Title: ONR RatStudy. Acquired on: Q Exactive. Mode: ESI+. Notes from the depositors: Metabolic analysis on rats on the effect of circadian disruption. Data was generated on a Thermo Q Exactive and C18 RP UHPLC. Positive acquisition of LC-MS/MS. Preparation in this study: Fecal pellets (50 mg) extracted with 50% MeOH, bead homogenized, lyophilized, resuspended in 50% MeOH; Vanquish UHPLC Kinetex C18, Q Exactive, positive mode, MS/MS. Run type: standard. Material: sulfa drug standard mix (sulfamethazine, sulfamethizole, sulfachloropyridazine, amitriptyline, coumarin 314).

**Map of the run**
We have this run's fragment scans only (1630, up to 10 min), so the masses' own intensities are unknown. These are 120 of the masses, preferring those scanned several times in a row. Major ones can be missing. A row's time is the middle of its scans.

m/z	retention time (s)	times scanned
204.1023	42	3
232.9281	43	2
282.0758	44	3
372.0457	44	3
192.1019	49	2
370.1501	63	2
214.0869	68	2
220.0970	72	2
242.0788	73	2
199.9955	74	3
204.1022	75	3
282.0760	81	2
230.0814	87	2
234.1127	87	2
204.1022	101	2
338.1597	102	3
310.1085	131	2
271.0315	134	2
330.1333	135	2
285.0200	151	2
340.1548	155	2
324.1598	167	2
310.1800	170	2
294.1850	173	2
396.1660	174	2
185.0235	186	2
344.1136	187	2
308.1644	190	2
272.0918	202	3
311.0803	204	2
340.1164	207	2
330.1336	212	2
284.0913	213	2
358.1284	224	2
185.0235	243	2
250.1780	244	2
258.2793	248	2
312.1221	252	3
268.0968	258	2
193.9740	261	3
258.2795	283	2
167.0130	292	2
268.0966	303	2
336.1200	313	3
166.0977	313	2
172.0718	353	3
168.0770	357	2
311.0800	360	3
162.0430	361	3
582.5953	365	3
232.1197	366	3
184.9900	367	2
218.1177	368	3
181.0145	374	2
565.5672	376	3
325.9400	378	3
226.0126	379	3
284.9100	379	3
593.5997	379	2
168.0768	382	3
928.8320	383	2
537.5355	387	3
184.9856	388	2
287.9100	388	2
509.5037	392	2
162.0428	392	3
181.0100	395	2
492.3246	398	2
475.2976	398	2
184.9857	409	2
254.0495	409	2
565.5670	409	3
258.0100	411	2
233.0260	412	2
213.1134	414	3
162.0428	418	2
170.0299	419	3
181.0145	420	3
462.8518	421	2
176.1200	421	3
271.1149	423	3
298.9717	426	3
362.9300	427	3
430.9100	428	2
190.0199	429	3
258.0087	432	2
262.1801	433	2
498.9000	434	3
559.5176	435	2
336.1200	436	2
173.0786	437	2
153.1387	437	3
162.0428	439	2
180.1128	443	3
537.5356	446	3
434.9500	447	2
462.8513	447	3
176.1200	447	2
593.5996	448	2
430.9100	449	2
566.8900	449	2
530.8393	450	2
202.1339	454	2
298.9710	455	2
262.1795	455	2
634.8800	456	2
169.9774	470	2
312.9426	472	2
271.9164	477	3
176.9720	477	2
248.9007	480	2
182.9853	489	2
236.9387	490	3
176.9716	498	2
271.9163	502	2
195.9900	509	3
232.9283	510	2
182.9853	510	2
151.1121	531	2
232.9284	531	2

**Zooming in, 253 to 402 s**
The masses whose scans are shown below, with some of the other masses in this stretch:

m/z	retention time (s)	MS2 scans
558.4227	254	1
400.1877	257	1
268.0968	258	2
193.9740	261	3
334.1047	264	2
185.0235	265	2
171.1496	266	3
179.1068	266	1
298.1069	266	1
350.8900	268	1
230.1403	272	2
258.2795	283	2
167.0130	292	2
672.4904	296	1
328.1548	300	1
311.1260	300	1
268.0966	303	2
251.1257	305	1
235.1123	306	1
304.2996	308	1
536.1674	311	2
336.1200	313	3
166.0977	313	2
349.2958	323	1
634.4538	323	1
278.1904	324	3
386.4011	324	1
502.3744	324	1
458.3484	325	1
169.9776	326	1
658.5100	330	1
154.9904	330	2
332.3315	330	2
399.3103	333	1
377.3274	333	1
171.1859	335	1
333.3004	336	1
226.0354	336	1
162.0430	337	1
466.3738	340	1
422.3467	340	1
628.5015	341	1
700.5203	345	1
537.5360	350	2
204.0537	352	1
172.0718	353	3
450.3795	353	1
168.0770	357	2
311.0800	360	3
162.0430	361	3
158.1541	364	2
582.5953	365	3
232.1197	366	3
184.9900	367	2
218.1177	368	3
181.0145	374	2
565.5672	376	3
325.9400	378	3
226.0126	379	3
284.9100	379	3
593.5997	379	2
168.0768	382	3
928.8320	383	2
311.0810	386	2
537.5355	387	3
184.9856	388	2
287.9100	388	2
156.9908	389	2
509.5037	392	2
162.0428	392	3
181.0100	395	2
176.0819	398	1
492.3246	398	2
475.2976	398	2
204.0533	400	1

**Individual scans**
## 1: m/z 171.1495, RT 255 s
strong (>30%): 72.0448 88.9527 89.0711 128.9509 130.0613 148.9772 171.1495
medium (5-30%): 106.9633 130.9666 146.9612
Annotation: Likely formula C9H18N2O ([M+H]+, ion C9H19N2O+). Much of the strong signal is not assigned to this ion.

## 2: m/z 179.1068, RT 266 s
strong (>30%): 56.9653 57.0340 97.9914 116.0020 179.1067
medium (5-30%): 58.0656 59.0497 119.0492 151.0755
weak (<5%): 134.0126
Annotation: Composition C11H15O2+; not identified further. A better scan would help confirm this.

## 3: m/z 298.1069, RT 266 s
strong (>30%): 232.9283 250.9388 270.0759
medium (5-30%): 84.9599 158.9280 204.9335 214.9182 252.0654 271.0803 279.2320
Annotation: Likely formula C17H15NO4 ([M+H]+, ion C17H16NO4+). Much of the strong signal is not assigned to this ion.

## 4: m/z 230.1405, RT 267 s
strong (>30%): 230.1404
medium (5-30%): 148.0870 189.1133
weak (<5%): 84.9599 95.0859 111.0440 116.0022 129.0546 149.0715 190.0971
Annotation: Ion formula probably C12H16N5+.
Fragment ions:
m/z 95.0859 C7H11+ (loss of C5H5N5)
m/z 148.0870 C8H10N3+ (loss of C4H6N2)
m/z 189.1133 C10H13N4+ (loss of C2H3N)
m/z 230.1404 C12H16N5+ precursor

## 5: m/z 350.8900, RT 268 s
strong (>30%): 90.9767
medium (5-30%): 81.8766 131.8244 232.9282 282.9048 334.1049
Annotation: Reads as inorganic or metal-containing ion. A better scan would help confirm this.

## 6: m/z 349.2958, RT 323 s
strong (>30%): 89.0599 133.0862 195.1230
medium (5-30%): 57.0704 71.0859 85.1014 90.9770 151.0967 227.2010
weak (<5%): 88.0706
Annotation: [M+H]+ of C19H40O5; a weak lead is 2-[2-[2-(2-undecoxyethoxy)ethoxy]ethoxy]ethanol, CCCCCCCCCCCOCCOCCOCCOCCO or something close to it. Class: Organooxygen compounds.
Fragment ions:
m/z 57.0704 C4H9+
m/z 71.0859 C5H11+
m/z 85.1014 C6H13+
m/z 151.0967 C6H15O4+ (loss of C13H26O)
m/z 195.1230 C8H19O5+ (loss of C11H22)

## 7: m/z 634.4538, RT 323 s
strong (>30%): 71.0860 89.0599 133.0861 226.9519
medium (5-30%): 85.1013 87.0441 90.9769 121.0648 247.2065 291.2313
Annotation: [M+NH4]+ of C33H60O10; best candidate, uncertain: Nonoxynol-9, CCCCCCCCCc1ccc(OCCOCCOCCOCCOCCOCCOCCOCCOCCO)cc1.
Ranked candidates for C33H60O10 [M+NH4]+:
Nonoxynol-9, CCCCCCCCCc1ccc(OCCOCCOCCOCCOCCOCCOCCOCCOCCO)cc1 51%
CCCCCCC(C)(C)c1ccc(OCCOCCOCCOCCOCCOCCOCCOCCOCCO)cc1 8%
CCC(C)CC(C)(CC)c1ccc(OCCOCCOCCOCCOCCOCCOCCOCCOCCO)cc1 6%
CCC(C)CCC(CC)c1ccc(OCCOCCOCCOCCOCCOCCOCCOCCOCCO)cc1 6%
something else 29%
Fragment ions:
m/z 71.0860 C5H11+
m/z 85.1013 C6H13+
m/z 87.0441 C4H7O2+
m/z 89.0599 C4H9O2+
m/z 121.0648 C8H9O+
m/z 133.0861 C6H13O3+
m/z 247.2065 C17H27O+
m/z 291.2313 C19H31O2+

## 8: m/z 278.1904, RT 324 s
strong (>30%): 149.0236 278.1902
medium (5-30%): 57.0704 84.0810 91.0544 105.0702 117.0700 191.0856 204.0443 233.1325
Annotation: Composition C20H24N+; not identified further.

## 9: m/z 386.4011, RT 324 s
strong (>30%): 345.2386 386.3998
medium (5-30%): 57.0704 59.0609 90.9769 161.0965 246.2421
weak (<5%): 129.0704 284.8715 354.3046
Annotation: Ion formula probably C24H52NO2+. A better scan would help confirm this.

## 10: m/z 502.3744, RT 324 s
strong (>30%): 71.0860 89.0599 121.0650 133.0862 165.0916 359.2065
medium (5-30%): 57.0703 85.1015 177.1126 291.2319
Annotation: Likely formula C27H48O7 ([M+NH4]+, ion C27H52NO7+). Class: Benzene and substituted derivatives.
Ranked candidates for C27H48O7 [M+NH4]+:
CCCCCCC(C)(C)c1ccc(OCCOCCOCCOCCOCCOCCO)cc1 21%
CCCCCCCCCc1ccc(OCCOCCOCCOCCOCCOCCO)cc1 14%
something else 65%
Fragment ions:
m/z 57.0703 C4H9+
m/z 71.0860 C5H11+
m/z 85.1015 C6H13+
m/z 121.0650 C8H9O+
m/z 165.0916 C10H13O2+
m/z 359.2065 C18H31O7+ (loss of C9H21N)

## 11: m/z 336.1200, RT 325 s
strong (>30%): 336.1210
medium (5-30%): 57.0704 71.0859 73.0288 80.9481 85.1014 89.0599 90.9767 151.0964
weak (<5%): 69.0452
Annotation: Likely Coumarin 314, CCOC(=O)c1cc2cc3c4c(c2oc1=O)CCCN4CCC3 (C18H19NO4, [M+Na]+).
Ranked candidates for C18H19NO4 [M+Na]+:
Coumarin 314, CCOC(=O)c1cc2cc3c4c(c2oc1=O)CCCN4CCC3 72%
something else 28%
Fragment ions:
m/z 57.0704 C4H9+
m/z 71.0859 C5H11+
m/z 73.0288 C3H5O2+
m/z 85.1014 C6H13+
m/z 336.1210 C18H19NNaO4+ precursor

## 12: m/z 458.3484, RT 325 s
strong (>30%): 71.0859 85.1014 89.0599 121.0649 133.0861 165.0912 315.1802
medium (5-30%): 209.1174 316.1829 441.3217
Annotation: Likely formula C25H44O6 ([M+NH4]+, ion C25H48NO6+). Class: Benzene and substituted derivatives.
Ranked candidates for C25H44O6 [M+NH4]+:
CCCCCCC(C)(C)c1ccc(OCCOCCOCCOCCOCCO)cc1 28%
CCCCCCCCCc1ccc(OCCOCCOCCOCCOCCO)cc1 14%
something else 58%
Fragment ions:
m/z 71.0859 C5H11+
m/z 85.1014 C6H13+
m/z 121.0649 C8H9O+
m/z 165.0912 C10H13O2+
m/z 209.1174 C12H17O3+
m/z 315.1802 C16H27O6+ (loss of C9H21N)
m/z 441.3217 C25H45O6+ (loss of NH3)

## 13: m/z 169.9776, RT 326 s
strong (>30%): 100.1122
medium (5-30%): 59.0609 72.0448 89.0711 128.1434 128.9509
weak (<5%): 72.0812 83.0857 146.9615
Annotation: Reads as inorganic or metal-containing ion. A better scan would help confirm this.

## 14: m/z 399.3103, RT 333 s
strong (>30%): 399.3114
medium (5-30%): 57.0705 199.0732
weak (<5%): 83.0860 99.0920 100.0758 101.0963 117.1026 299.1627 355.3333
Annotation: Ion formula probably C21H44NaO5+. This ion alone may not settle the call.

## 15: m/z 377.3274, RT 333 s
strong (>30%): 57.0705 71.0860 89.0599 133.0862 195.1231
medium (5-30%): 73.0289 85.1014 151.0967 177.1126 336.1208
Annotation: Likely formula C21H44O5 ([M+H]+, ion C21H45O5+).
Ranked candidates for C21H44O5 [M+H]+:
2-[2-[2-(2-tridecoxyethoxy)ethoxy]ethoxy]ethanol, CCCCCCCCCCCCCOCCOCCOCCOCCO 44%
something else 56%
Fragment ions:
m/z 57.0705 C4H9+
m/z 71.0860 C5H11+
m/z 73.0289 C3H5O2+
m/z 85.1014 C6H13+
m/z 151.0967 C6H15O4+
m/z 195.1231 C8H19O5+ (loss of C13H26)

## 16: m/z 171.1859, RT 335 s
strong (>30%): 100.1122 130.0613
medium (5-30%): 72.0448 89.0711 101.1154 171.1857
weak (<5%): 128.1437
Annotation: Likely formula C10H22N2 ([M+H]+, ion C10H23N2+).
Fragment ions:
m/z 100.1122 C6H14N+ (loss of C4H9N)
m/z 128.1437 C8H18N+ (loss of C2H5N)
m/z 171.1857 C10H23N2+ precursor

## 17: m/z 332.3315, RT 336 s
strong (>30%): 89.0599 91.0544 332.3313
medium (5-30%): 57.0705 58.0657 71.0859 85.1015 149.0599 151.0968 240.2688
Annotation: [M]+ of C23H42N; a weak lead is Benzyl-dimethyl-tetradecylammonium, CCCCCCCCCCCCCC[N+](C)(C)Cc1ccccc1 or something close to it. Class: Benzene and substituted derivatives. A better scan would help confirm this.
Fragment ions:
m/z 57.0705 C4H9+
m/z 58.0657 C3H8N+
m/z 71.0859 C5H11+
m/z 85.1015 C6H13+
m/z 91.0544 C7H7+
m/z 240.2688 C16H34N+ (loss of C7H8)
m/z 332.3313 C23H42N+ precursor

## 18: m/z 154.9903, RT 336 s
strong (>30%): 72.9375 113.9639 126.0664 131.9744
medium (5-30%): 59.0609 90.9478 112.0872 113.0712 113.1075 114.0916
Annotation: Reads as iron adduct ion (FeC4H7N2O+).

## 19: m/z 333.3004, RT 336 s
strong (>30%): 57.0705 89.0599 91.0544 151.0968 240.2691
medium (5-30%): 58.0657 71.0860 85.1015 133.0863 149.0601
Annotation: [M+H]+ of C19H40O4; a weak lead is 2-[2-(2-tridecoxyethoxy)ethoxy]ethanol, CCCCCCCCCCCCCOCCOCCOCCO or something close to it. Class: Organooxygen compounds.
Fragment ions:
m/z 57.0705 C4H9+
m/z 71.0860 C5H11+
m/z 85.1015 C6H13+
m/z 91.0544 C7H7+
m/z 151.0968 C6H15O4+ (loss of C13H26)

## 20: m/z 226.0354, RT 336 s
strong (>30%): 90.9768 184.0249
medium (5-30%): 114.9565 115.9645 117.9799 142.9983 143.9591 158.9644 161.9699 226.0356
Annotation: Reads as inorganic or metal-containing ion.

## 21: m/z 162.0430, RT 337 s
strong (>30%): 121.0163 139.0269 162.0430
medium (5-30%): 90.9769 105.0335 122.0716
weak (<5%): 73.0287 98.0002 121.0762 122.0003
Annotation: Reads as calcium adduct ion (CaC2H10N4O2+).

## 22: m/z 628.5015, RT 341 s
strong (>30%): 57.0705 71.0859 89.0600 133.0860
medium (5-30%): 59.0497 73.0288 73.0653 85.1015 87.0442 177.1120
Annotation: Level 3: related to the [M+NH4]+ ion of Polidocanol, CCCCCCCCCCCCOCCOCCOCCOCCOCCOCCOCCOCCOCCO, with +C2H4 (+28.0313 Da). Formula C32H66O10, [M+NH4]+. Suggests C2H4 more (chain two carbons longer, or two methyls). The scaffold is a hypothesis.
Fragment ions:
m/z 57.0705 C4H9+
m/z 71.0859 C5H11+
m/z 73.0653 C4H9O+
m/z 85.1015 C6H13+
m/z 87.0442 C4H7O2+
m/z 89.0600 C4H9O2+
m/z 133.0860 C6H13O3+
m/z 177.1120 C8H17O4+

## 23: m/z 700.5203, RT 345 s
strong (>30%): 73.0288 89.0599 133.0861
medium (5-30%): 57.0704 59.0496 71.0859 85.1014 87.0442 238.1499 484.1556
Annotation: Likely formula C35H70O12 ([M+NH4]+, ion C35H74NO12+).
Ranked candidates for C35H70O12 [M+NH4]+:
CCCCCCCCCCCCOCCOCCOCCOCCOCCOCCOCCOCCOCCOCCC(=O)OCC 10%
CCCCCCCCCCCCCOCCOCCOCCOCCOCCOCCOCCOCCOCCOCCC(=O)OC 7%
something else 83%
Fragment ions:
m/z 57.0704 C4H9+
m/z 59.0496 C3H7O+
m/z 71.0859 C5H11+
m/z 73.0288 C3H5O2+
m/z 85.1014 C6H13+
m/z 87.0442 C4H7O2+
m/z 89.0599 C4H9O2+
m/z 133.0861 C6H13O3+

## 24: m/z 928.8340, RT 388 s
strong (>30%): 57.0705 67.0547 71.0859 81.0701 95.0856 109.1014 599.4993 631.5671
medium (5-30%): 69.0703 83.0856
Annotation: Composition C59H110NO6+; not identified further. Class: Glycerolipids.
Fragment ions:
m/z 57.0705 C4H9+
m/z 67.0547 C5H7+
m/z 69.0703 C5H9+
m/z 71.0859 C5H11+
m/z 81.0701 C6H9+
m/z 83.0856 C6H11+
m/z 95.0856 C7H11+
m/z 109.1014 C8H13+
m/z 599.4993 C39H67O4+
m/z 631.5671 C41H75O4+

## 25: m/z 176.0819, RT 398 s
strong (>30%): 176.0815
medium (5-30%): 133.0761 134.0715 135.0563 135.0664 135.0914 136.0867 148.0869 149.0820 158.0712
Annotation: Composition C9H10N3O+; not identified further.
Fragment ions:
m/z 133.0761 C8H9N2+ (loss of HNCO)
m/z 134.0715 C7H8N3+ (loss of C2H2O)
m/z 135.0563 C7H7N2O+ (loss of C2H3N)
m/z 148.0869 C8H10N3+ (loss of CO)
m/z 158.0712 C9H8N3+ (loss of H2O)
m/z 176.0815 C9H10N3O+ precursor

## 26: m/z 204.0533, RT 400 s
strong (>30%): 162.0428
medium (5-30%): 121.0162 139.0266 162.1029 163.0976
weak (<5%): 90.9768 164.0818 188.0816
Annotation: Likely formula C8H11N3O ([M+K]+, ion C8H11KN3O+). Class: Organonitrogen compounds. This ion alone may not settle the call.
Fragment ions:
m/z 121.0162 C4H6KN2+ (loss of C4H5NO)
m/z 139.0266 C4H8KN2O+ (loss of C4H3N)
m/z 162.0428 C6H9KN3+ (loss of C2H2O)

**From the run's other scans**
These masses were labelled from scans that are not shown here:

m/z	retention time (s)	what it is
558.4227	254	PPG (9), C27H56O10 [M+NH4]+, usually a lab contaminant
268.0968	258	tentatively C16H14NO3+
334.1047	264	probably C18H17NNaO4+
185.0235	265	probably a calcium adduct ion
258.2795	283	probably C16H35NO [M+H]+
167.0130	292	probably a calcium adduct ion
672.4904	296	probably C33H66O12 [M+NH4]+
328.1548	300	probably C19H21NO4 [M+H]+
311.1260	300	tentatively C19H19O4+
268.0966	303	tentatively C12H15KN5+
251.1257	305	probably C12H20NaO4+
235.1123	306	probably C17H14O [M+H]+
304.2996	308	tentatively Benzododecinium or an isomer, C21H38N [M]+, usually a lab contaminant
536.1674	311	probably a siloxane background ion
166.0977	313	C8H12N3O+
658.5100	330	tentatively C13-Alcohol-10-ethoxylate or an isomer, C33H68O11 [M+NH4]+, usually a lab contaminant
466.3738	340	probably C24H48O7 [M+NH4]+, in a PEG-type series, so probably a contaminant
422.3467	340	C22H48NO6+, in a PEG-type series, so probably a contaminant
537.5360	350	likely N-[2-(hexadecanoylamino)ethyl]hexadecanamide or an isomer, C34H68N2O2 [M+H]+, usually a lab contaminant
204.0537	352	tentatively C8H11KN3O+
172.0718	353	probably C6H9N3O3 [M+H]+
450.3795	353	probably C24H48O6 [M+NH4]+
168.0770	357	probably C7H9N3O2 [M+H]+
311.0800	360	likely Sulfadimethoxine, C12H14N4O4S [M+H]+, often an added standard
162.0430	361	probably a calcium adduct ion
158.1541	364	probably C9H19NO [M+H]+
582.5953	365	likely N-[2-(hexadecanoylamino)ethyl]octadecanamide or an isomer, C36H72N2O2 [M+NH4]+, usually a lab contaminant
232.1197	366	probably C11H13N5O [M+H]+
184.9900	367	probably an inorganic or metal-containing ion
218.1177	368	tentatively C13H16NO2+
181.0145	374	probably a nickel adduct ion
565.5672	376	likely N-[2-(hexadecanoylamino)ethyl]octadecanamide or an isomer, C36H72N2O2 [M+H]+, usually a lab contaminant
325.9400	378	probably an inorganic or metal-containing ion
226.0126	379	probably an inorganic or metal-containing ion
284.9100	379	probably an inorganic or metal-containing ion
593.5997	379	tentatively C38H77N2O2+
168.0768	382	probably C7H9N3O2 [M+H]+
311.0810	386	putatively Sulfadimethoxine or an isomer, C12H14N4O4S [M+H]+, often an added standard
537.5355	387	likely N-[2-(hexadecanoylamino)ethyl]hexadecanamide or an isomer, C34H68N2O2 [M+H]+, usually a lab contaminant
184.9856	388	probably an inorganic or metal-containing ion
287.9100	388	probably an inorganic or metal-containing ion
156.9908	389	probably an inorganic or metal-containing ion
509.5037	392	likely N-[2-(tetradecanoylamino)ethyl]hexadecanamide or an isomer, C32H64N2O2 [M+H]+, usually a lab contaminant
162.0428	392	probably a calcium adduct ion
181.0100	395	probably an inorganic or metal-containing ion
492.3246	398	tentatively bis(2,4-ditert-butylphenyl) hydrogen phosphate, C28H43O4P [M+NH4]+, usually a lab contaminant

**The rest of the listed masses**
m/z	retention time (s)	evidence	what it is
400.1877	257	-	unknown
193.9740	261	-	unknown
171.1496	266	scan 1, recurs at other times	probably C9H18N2O [M+H]+ (the spectrum may be mixed) (perhaps background, or a peak's tail)
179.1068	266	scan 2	probably C11H15O2+
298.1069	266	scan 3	probably C17H15NO4 [M+H]+ (the spectrum may be mixed)
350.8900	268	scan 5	probably an inorganic or metal-containing ion
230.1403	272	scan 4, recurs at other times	tentatively C12H16N5+ (perhaps background, or a peak's tail)
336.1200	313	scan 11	likely Coumarin 314, C18H19NO4 [M+Na]+, usually a lab contaminant
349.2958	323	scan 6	tentatively 2-[2-[2-(2-undecoxyethoxy)ethoxy]ethoxy]ethanol or an isomer, C19H40O5 [M+H]+, usually a lab contaminant
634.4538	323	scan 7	tentatively Nonoxynol-9, C33H60O10 [M+NH4]+, usually a lab contaminant
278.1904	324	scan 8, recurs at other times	probably C20H24N+ (perhaps background, or a peak's tail)
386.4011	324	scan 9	tentatively C24H52NO2+
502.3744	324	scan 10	probably C27H48O7 [M+NH4]+
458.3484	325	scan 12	probably C25H44O6 [M+NH4]+
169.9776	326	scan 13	probably an inorganic or metal-containing ion
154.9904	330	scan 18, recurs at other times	probably an iron adduct ion (perhaps background, or a peak's tail)
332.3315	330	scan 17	tentatively Benzyl-dimethyl-tetradecylammonium or an isomer, C23H42N [M]+, usually a lab contaminant
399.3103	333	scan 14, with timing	probably [M+Na]+ of the molecule that gives 377.3274 (C21H44O5)
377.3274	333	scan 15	probably C21H44O5 [M+H]+
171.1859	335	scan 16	probably C10H22N2 [M+H]+
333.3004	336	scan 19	tentatively 2-[2-(2-tridecoxyethoxy)ethoxy]ethanol or an isomer, C19H40O4 [M+H]+, usually a lab contaminant
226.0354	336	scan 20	probably an inorganic or metal-containing ion
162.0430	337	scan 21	probably a calcium adduct ion
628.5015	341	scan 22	probably C32H66O10 [M+NH4]+
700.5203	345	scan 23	probably C35H70O12 [M+NH4]+, in a PEG-type series, so probably a contaminant
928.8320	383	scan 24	C59H110NO6+
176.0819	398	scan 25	C9H10N3O+
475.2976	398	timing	probably [M+H]+ of the molecule that gives 492.3246 (C28H43O4P), usually a lab contaminant
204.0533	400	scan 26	probably C8H11N3O [M+K]+

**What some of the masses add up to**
- At 333 s, 2 masses probably come from one molecule, C21H44O5: 377.3274 [M+H]+ and 399.3103 [M+Na]+.
- At 398 s, 2 masses probably come from one molecule, tentatively bis(2,4-ditert-butylphenyl) hydrogen phosphate (C28H43O4P), usually a lab contaminant: 492.3246 [M+NH4]+ and 475.2976 [M+H]+.